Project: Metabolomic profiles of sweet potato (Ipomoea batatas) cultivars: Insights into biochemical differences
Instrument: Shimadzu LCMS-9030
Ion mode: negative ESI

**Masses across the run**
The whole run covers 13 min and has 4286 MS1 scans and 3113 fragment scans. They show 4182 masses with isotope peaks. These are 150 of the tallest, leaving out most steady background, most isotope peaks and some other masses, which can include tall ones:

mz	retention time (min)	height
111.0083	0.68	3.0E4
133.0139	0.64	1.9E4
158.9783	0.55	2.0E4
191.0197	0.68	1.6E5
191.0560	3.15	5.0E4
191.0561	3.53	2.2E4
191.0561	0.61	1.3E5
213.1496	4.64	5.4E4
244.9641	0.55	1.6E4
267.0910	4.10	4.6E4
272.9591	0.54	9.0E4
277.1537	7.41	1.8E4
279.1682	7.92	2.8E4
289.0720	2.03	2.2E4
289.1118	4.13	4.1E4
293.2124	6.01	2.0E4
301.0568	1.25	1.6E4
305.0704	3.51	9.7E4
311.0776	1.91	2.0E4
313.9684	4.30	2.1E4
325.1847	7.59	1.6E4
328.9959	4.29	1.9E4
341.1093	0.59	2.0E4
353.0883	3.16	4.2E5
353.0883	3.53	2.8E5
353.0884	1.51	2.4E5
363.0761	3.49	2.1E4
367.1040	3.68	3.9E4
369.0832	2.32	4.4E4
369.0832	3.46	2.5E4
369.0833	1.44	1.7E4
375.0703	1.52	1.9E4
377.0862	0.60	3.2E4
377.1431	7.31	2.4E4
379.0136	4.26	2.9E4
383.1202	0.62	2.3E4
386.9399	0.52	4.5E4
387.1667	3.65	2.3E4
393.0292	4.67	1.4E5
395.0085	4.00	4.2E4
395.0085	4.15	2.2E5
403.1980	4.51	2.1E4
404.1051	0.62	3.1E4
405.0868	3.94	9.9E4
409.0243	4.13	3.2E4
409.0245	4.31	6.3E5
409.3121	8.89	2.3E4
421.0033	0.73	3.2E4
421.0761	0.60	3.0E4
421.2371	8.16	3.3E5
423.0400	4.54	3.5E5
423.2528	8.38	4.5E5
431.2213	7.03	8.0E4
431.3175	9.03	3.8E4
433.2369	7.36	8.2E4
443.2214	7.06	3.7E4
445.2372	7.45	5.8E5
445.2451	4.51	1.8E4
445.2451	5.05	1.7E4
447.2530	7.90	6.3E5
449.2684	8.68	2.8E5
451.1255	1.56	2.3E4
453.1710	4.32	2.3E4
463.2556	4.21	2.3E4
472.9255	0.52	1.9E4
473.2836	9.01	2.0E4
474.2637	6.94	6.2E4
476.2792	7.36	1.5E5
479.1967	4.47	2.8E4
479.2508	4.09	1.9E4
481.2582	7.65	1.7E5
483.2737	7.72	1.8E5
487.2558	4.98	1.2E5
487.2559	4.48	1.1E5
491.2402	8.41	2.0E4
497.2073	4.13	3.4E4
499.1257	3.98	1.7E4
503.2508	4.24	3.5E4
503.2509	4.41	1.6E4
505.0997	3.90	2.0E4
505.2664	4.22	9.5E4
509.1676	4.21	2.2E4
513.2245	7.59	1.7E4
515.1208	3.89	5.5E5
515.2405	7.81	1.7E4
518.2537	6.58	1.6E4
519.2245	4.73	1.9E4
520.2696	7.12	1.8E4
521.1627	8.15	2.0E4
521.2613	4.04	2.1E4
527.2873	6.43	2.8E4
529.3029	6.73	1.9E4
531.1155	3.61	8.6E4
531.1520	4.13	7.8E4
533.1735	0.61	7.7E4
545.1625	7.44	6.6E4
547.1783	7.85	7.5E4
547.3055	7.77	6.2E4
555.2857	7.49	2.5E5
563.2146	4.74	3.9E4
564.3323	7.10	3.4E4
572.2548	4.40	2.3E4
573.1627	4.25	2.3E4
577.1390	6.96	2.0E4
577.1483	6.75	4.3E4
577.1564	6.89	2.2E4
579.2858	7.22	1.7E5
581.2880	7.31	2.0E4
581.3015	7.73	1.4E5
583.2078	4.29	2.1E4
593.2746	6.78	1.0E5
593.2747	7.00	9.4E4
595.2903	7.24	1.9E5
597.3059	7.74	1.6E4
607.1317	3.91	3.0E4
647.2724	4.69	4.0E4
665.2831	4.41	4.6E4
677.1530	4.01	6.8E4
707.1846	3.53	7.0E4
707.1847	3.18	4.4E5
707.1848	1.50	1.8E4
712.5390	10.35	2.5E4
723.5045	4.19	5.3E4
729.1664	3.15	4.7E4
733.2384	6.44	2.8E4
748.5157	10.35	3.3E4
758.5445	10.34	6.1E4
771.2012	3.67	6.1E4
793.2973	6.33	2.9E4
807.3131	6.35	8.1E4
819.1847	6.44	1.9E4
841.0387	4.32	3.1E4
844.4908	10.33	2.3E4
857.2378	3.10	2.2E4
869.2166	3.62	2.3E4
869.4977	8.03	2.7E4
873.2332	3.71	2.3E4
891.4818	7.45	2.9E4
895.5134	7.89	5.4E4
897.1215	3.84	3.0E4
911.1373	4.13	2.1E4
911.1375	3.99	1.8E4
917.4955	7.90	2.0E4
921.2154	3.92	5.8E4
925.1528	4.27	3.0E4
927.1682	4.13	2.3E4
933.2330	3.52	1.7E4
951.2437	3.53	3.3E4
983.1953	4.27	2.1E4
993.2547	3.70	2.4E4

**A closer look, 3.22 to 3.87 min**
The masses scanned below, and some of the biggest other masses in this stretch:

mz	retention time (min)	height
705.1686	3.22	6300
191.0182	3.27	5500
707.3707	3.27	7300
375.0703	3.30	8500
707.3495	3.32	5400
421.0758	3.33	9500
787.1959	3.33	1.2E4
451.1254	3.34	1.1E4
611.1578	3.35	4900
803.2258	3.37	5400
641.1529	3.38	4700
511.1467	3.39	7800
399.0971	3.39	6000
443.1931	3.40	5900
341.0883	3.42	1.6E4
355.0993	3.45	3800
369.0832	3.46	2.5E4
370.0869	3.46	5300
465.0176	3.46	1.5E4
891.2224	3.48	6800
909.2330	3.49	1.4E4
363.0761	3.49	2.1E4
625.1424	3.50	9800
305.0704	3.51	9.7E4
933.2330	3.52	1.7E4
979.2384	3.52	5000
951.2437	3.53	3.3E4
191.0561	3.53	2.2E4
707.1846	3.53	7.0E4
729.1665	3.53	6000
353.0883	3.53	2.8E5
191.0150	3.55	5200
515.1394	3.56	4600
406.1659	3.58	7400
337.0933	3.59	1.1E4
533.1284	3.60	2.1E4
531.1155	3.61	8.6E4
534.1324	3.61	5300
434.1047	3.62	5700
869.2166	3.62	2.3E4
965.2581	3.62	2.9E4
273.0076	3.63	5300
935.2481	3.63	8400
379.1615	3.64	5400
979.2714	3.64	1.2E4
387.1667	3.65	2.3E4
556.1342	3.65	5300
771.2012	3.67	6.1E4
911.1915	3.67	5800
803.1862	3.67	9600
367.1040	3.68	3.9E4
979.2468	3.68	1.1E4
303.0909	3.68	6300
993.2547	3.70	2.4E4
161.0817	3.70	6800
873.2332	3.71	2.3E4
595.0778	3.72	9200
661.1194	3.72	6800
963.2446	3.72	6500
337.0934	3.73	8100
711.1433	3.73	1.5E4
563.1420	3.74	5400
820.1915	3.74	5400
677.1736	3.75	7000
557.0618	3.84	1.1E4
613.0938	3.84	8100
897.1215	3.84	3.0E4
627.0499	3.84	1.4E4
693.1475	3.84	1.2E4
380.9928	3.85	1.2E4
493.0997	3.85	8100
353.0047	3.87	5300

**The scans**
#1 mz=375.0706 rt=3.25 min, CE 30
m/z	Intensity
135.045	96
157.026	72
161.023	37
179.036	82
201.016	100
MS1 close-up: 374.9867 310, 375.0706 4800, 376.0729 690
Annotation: Likely Chlorogenic Acid, O=C(C=Cc1ccc(O)c(O)c1)OC1CC(O)(C(=O)O)CC(O)C1O (C16H18O9, [M+Na-2H]-). Class: Cinnamic acids and derivatives. Another ion of the same compound would help confirm this.
Peak formulas, by exact mass:
135.045 C8H7O2- (piece *C=Cc1ccc(O)c(O)c1)
157.026 C8H6NaO2-
201.016 C9H6NaO4-

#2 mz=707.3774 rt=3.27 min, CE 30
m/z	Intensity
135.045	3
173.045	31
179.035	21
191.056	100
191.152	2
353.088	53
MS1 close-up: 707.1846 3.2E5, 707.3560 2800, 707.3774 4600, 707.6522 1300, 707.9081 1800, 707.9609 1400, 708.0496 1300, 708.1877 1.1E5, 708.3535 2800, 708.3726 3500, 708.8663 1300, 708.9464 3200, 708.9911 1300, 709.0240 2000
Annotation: Tentative formulas, best first: C36H55N2O12- 0.10. The spectrum may be mixed.

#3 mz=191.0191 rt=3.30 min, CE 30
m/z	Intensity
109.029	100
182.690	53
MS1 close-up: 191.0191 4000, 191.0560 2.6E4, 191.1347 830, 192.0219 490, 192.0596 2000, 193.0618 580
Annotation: Ion formula C6H7O7-; adduct and structure open. A better scan would help confirm this. The spectrum may be mixed.

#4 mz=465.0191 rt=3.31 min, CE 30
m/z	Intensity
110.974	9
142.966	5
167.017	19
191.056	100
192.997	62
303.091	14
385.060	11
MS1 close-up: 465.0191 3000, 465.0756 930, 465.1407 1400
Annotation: Tentative formulas, best first: C16H19O10P2S- 0.52. The first would be C16H20O10P2S as [M-H]-. If C16H19O10P2S-: peaks explained: 303.091 C13H19O6S-, 191.056 C7H11O6-, 167.017 C8H7O2S-, 142.966 CH3O6S-. Losses from the precursor: SO3 to 385.060.

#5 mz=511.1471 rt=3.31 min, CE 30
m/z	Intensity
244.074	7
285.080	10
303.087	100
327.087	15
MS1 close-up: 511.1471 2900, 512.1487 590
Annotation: Ion formula C23H27O13-; adduct and structure open.
Peak formulas, by exact mass:
303.087 C16H15O6-
327.087 C18H15O6-

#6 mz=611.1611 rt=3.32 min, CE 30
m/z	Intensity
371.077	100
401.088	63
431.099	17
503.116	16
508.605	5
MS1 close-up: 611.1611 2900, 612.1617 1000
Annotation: Ion C27H31O16-, likely [M-H]- of C27H32O16; structure open.
Peak formulas, by exact mass:
371.077 C19H15O8-
401.088 C20H17O9-
431.099 C21H19O10-
503.116 C24H23O12-
Ranked candidates for C27H32O16 [M-H]-:
Hydroxysafflor Yellow A, O=C1C(=C(O)C=Cc2ccc(O)cc2)C(O)=C(C2OC(CO)C(O)C(O)C2O)C(=O)C1(O)C1OC(CO)C(O)C(O)C1O (0.05)
O=C(CC(=O)c1c(O)c(C2OC(CO)C(O)C(O)C2O)c(O)c(C2OC(CO)C(O)C(O)C2O)c1O)c1ccc(O)cc1 (0.04)
O=C1CC(O)(c2ccc(O)cc2)Oc2c1c(O)c(C1OC(CO)C(O)C(O)C1O)c(O)c2C1OC(CO)C(O)C(O)C1O (0.04)
O=C1CC(c2ccc(O)c(O)c2)Oc2c1c(O)c(C1OC(CO)C(O)C(O)C1O)c(O)c2C1OC(CO)C(O)C(O)C1O (in silico) (0.03)
none of these (0.84)

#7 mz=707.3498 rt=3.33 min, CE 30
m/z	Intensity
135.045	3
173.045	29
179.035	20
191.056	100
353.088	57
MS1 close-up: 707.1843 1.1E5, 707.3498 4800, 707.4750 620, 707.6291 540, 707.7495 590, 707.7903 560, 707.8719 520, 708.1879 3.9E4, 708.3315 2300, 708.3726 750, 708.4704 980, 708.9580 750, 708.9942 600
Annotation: Tentative formulas, best first: C37H55O11S- 0.13. The spectrum may be mixed.

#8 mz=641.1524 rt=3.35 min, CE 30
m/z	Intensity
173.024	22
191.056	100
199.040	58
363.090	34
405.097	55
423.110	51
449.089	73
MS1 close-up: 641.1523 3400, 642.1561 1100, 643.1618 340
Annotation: Ion C31H29O15-, likely [M-H]- of C31H30O15; structure open.
Peak formulas, by exact mass:
191.056 C7H11O6-
199.040 C12H7O3-
405.097 C23H17O7-
423.110 C23H19O8-
449.089 C24H17O9-

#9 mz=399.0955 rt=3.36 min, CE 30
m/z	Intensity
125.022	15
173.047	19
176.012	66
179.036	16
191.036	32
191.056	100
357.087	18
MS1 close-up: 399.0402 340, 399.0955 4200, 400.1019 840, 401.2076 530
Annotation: Tentative composition C17H19O11-.
Peak formulas, by exact mass:
179.036 C9H7O4-
191.036 C10H7O4-
191.056 C7H11O6-

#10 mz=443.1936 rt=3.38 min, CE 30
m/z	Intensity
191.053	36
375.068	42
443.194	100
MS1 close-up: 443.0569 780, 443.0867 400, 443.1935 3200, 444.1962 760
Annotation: Tentative composition C21H31O10-. A better scan would help confirm this.

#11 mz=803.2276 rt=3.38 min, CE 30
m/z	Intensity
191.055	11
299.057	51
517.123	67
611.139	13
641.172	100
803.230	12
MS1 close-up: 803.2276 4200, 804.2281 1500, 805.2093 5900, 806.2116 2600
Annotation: Tentative composition C34H43O22-.
Peak formulas, by exact mass:
191.055 C7H11O6-
299.057 C16H11O6-
517.123 C14H29O20-
641.172 C28H33O17-
803.230 C34H43O22- (precursor)

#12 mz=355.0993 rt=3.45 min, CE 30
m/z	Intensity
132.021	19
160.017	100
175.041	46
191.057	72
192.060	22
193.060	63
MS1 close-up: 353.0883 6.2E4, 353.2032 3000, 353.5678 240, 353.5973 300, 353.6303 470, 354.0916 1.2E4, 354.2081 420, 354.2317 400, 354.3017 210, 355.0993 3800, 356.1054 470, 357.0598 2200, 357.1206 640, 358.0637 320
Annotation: Unassigned.

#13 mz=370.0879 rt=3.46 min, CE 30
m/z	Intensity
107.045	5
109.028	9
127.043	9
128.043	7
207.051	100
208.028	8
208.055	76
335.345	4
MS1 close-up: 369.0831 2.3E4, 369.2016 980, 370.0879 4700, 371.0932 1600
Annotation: Ion C16H17O10-, likely [M-H]- of C16H18O10; structure open. The selected precursor is its M+1 isotope peak.

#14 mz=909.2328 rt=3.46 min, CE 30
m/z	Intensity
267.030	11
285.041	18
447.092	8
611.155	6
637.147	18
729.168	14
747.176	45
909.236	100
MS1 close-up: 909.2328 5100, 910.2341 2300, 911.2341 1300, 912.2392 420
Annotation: Losses from the precursor: C6H10O5 to 747.176, C6H12O6 to 729.168.

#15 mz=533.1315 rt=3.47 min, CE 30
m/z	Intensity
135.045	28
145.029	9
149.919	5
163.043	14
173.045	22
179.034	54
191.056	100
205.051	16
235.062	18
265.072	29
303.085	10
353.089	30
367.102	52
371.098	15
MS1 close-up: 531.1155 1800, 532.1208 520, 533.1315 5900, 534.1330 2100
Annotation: Ion formula C25H25O13-; adduct and structure open. A better scan would help confirm this.
Peak formulas, by exact mass:
135.045 C8H7O2-
145.029 C9H5O2-
173.045 C7H9O5-
179.034 C9H7O4-
191.056 C7H11O6-
205.051 C11H9O4-
235.062 C12H11O5-
265.072 C13H13O6-
303.085 C16H15O6-
367.102 C17H19O9-
371.098 C16H19O10-

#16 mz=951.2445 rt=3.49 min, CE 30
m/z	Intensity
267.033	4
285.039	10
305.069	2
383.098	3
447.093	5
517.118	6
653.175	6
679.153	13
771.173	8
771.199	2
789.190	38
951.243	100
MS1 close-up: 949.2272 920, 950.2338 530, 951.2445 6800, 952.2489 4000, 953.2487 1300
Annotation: Tentative composition C42H47O25-.
Peak formulas, by exact mass:
285.039 C15H9O6-
383.098 C17H19O10-
447.093 C21H19O11-
517.118 C21H25O15-
771.173 C36H35O19-
771.199 C33H39O21-
951.243 C42H47O25- (precursor)

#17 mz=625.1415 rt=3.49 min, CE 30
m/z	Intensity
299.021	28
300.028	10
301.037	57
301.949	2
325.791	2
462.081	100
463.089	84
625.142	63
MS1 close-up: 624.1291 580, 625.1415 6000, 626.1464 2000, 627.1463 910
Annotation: Ion formula C27H29O17-; adduct and structure open. Class: Flavonoids.
Peak formulas, by exact mass:
301.037 C15H9O7-
462.081 C21H18O12-•
463.089 C21H19O12-
625.142 C27H29O17- (precursor)

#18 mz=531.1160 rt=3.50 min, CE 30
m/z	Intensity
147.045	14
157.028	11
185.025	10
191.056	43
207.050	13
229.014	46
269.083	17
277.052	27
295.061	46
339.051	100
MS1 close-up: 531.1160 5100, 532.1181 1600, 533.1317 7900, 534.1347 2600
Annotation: Ion C25H23O13-, likely [M-H]- of C25H24O13; structure open.
Peak formulas, by exact mass:
147.045 C9H7O2-
191.056 C7H11O6-
207.050 C7H11O7-
269.083 C16H13O4-
277.052 C17H9O4-
295.061 C17H11O5-
339.051 C18H11O7-
Ranked candidates for C25H24O13 [M-H]-:
O=C(O)CC1OCC(O)C(O)C1OC(=O)C1=Cc2cc(O)c(O)cc2C(c2ccc(O)c(O)c2)C1C(=O)O (0.33)
none of these (0.67)

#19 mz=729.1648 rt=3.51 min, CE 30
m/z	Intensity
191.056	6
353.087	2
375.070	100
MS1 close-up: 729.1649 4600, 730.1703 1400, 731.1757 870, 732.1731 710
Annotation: Ion formula C32H34NaO18-; adduct and structure open. Another ion of the same compound would help confirm this.
Peak formulas, by exact mass:
191.056 C7H11O6-

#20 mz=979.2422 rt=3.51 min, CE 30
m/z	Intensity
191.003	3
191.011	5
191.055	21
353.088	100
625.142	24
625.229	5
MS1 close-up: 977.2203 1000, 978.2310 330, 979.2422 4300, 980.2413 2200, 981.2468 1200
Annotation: Tentative composition C43H47O26-.
Peak formulas, by exact mass:
191.055 C7H11O6-
353.088 C16H17O9-
625.142 C27H29O17-
625.229 C33H37O12-

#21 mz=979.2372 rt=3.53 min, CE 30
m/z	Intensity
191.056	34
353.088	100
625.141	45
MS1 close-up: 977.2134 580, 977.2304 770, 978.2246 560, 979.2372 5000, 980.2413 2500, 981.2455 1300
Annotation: Tentative composition C43H47O26-.
Peak formulas, by exact mass:
191.056 C7H11O6-
353.088 C16H17O9-
625.141 C27H29O17-

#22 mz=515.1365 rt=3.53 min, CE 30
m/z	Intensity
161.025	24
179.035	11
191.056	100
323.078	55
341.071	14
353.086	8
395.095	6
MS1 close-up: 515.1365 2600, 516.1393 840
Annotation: Tentative formulas, best first: C17H27N2O16- 0.16.

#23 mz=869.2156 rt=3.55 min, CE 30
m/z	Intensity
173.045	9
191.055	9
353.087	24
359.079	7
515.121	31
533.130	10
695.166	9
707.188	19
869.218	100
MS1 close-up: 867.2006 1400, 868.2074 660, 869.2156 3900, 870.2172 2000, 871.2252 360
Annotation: Ion C41H41O21-, likely [M-H]- of C41H42O21; structure open.
Peak formulas, by exact mass:
173.045 C7H9O5-
191.055 C7H11O6-
353.087 C16H17O9-
359.079 C18H15O8-
515.121 C25H23O12-
533.130 C25H25O13-
869.218 C41H41O21- (precursor)

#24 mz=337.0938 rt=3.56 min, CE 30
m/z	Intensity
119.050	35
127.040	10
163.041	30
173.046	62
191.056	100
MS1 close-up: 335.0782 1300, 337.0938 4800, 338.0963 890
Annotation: Ion formula C16H17O8-; adduct and structure open. Class: Organooxygen compounds.
Peak formulas, by exact mass:
119.050 C8H7O-
127.040 C6H7O3-
163.041 C9H7O3-
173.046 C7H9O5-
191.056 C7H11O6-

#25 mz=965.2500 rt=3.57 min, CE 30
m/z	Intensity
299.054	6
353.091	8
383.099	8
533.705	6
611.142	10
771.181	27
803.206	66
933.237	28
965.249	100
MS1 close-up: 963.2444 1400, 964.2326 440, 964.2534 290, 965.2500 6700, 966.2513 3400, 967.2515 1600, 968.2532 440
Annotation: Tentative composition C43H47O25-. The selected precursor is its M+2 isotope peak.

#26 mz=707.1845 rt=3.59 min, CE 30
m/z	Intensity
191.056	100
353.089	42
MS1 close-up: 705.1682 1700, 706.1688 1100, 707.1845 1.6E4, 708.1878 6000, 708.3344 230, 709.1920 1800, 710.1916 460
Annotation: Ion formula C32H35O18-; adduct and structure open. Class: Organooxygen compounds.
Peak formulas, by exact mass:
191.056 C7H11O6-
353.089 C16H17O9-

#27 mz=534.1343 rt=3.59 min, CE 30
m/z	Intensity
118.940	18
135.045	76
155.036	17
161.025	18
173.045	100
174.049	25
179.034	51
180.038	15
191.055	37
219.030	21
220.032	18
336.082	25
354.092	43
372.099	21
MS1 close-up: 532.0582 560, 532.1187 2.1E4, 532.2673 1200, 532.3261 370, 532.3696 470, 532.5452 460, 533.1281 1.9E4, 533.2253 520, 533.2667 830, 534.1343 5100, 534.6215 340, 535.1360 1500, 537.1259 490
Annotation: Ion formula C25H25O13-; adduct and structure open. The selected precursor is its M+1 isotope peak.

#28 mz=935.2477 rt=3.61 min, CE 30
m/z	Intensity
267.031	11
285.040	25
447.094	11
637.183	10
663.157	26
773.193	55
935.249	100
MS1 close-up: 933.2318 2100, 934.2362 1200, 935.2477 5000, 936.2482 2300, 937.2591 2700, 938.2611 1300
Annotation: Tentative composition C42H47O24-.
Peak formulas, by exact mass:
285.040 C15H9O6-
447.094 C21H19O11-
637.183 C22H37O21-
663.157 C30H31O17-
773.193 C36H37O19-
935.249 C42H47O24- (precursor)
Ranked candidates for C42H48O24 [M-H]-:
O=C(C=Cc1ccc(O)c(O)c1)OCC1OC(OC2=Cc3c(cc(O)cc3OC3OC(CO)C(O)C(O)C3O)OC2c2ccc(O)c(O)c2)C(OC2OC(CO)C(O)C(O)C2O)C(O)C1O (0.16)
O=C(C=Cc1ccc(O)c(O)c1)OCC1OC(OC2C(OC3=Cc4c(cc(O)cc4OC4OC(CO)C(O)C(O)C4O)OC3c3ccc(O)c(O)c3)OC(CO)C(O)C2O)C(O)C(O)C1O (0.08)
O=C(C=Cc1ccc(O)c(OC2OC(CO)C(O)C(O)C2O)c1)OCC1OC(OC2=Cc3c(cc(O)cc3OC3OC(CO)C(O)C(O)C3O)OC2c2ccc(O)c(O)c2)C(O)C(O)C1O (0.06)
none of these (0.70)

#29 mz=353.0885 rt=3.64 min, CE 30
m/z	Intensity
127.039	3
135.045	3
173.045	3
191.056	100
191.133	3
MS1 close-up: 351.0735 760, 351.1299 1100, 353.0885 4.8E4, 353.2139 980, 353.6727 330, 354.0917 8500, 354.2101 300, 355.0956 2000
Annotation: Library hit: Chlorogenic Acid; C16H18O9; [M-H]-; O=C(C=Cc1ccc(O)c(O)c1)OC1CC(O)(C(=O)O)CC(O)C1O. Compound class: Organic oxygen compounds > Organooxygen compounds.
Peak formulas, by exact mass:
127.039 C6H7O3-
135.045 C8H7O2- (piece *C=Cc1ccc(O)c(O)c1)
173.045 C7H9O5- (piece *C1CC(O)(C(=O)O)CC(O)C1O)
191.056 C7H11O6- quinate

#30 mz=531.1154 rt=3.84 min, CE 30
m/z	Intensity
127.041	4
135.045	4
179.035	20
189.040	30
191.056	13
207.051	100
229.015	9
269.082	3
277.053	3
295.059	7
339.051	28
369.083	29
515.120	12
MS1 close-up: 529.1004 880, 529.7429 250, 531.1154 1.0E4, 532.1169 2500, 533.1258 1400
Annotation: Ion C25H23O13-, likely [M-H]- of C25H24O13; structure open.
Peak formulas, by exact mass:
179.035 C9H7O4-
189.040 C7H9O6-
191.056 C7H11O6-
207.051 C7H11O7-
295.059 C17H11O5-
339.051 C18H11O7-
369.083 C16H17O10-
Ranked candidates for C25H24O13 [M-H]-:
O=C(C=Cc1ccc(O)c(O)c1)OOC1CC(O)(C(=O)O)CC(O)C1OC(=O)C=Cc1ccc(O)c(O)c1 (0.13)
none of these (0.87)

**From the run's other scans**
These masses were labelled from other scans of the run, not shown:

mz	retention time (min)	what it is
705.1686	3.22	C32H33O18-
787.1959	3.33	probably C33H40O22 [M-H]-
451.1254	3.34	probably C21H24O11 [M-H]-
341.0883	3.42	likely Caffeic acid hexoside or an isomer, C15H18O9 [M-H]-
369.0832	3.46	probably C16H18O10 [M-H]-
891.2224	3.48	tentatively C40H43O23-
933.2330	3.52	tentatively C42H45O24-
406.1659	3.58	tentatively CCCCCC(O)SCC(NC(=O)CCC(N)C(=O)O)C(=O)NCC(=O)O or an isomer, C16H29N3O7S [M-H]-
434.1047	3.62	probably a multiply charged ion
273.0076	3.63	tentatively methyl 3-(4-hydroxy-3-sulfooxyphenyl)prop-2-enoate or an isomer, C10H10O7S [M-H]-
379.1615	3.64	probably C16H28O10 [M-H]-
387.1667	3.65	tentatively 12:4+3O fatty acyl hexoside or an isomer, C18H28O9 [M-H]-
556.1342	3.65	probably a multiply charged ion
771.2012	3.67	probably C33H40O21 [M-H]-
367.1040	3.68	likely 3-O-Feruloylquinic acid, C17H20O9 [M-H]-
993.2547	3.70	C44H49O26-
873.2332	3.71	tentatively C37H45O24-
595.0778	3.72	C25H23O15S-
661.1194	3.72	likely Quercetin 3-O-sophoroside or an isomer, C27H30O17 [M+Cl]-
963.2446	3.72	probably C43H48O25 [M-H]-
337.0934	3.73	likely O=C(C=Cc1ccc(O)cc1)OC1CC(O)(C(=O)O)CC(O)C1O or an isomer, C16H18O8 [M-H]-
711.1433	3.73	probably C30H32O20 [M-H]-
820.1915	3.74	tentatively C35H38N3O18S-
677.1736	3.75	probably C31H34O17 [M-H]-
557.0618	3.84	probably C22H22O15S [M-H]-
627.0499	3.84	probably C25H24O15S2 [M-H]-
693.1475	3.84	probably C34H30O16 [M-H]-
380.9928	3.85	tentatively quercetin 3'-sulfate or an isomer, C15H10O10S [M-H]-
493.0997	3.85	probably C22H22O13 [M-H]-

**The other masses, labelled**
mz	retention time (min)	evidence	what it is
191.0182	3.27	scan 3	probably C6H7O7- (the spectrum may be mixed)
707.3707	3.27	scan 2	unknown
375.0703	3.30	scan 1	likely Chlorogenic Acid, C16H18O9 [M+Na-2H]-
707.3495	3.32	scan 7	unknown
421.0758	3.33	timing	probably [M-H+HCOONa]- of the molecule that gives 375.0703 (likely Chlorogenic Acid)
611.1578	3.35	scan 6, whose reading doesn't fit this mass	unknown
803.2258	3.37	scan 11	tentatively C34H43O22-
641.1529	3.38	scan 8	probably C31H30O15 [M-H]-
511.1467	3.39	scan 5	C23H27O13-
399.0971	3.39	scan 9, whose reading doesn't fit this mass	unknown
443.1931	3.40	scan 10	tentatively C21H31O10-
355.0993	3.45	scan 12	unknown
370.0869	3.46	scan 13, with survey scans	probably an isotope peak of 369.0832
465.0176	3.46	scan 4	unknown
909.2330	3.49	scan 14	unknown
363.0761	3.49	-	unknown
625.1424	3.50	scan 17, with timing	C27H29O17-, probably an in-source fragment of the molecule that gives 979.2384 (tentatively C43H47O26-)
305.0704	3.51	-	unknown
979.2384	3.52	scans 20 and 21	tentatively C43H47O26-
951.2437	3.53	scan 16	tentatively C42H47O25-
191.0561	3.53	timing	probably an in-source fragment of the molecule that gives 353.0883 (putatively Chlorogenic Acid)
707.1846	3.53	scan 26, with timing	probably [2M-H]- of the molecule that gives 353.0883 (putatively Chlorogenic Acid)
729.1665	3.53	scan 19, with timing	probably [2M+Na-2H]- of the molecule that gives 353.0883 (putatively Chlorogenic Acid)
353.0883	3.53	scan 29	putatively Chlorogenic Acid, C16H18O9 [M-H]-
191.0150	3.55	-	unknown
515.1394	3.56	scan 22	unknown
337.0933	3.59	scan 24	C16H17O8-
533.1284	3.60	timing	probably an in-source fragment of the molecule that gives 869.2166 (C41H42O21)
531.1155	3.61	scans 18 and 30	probably C25H24O13 [M-H]-
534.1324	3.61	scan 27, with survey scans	probably an isotope peak of 533.1284
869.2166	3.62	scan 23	probably C41H42O21 [M-H]-
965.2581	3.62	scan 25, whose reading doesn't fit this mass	unknown
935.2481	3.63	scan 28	tentatively C42H47O24-
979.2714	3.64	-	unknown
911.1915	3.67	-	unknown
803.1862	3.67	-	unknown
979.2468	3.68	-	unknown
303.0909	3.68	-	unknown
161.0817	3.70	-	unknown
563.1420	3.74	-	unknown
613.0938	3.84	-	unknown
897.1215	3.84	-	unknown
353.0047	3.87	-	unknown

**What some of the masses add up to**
- At 3.30 min, 2 masses probably come from one molecule, likely Chlorogenic Acid (C16H18O9): 375.0703 [M+Na-2H]- and 421.0758 [M-H+HCOONa]-.
- At 3.53 min, 4 masses probably come from one molecule, putatively Chlorogenic Acid (C16H18O9): 353.0883 [M-H]-, 707.1846 [2M-H]-, 729.1665 [2M+Na-2H]- and 191.0561 fragment.
- At 3.62 min, 2 masses probably come from one molecule, C41H42O21: 869.2166 [M-H]- and 533.1284 fragment.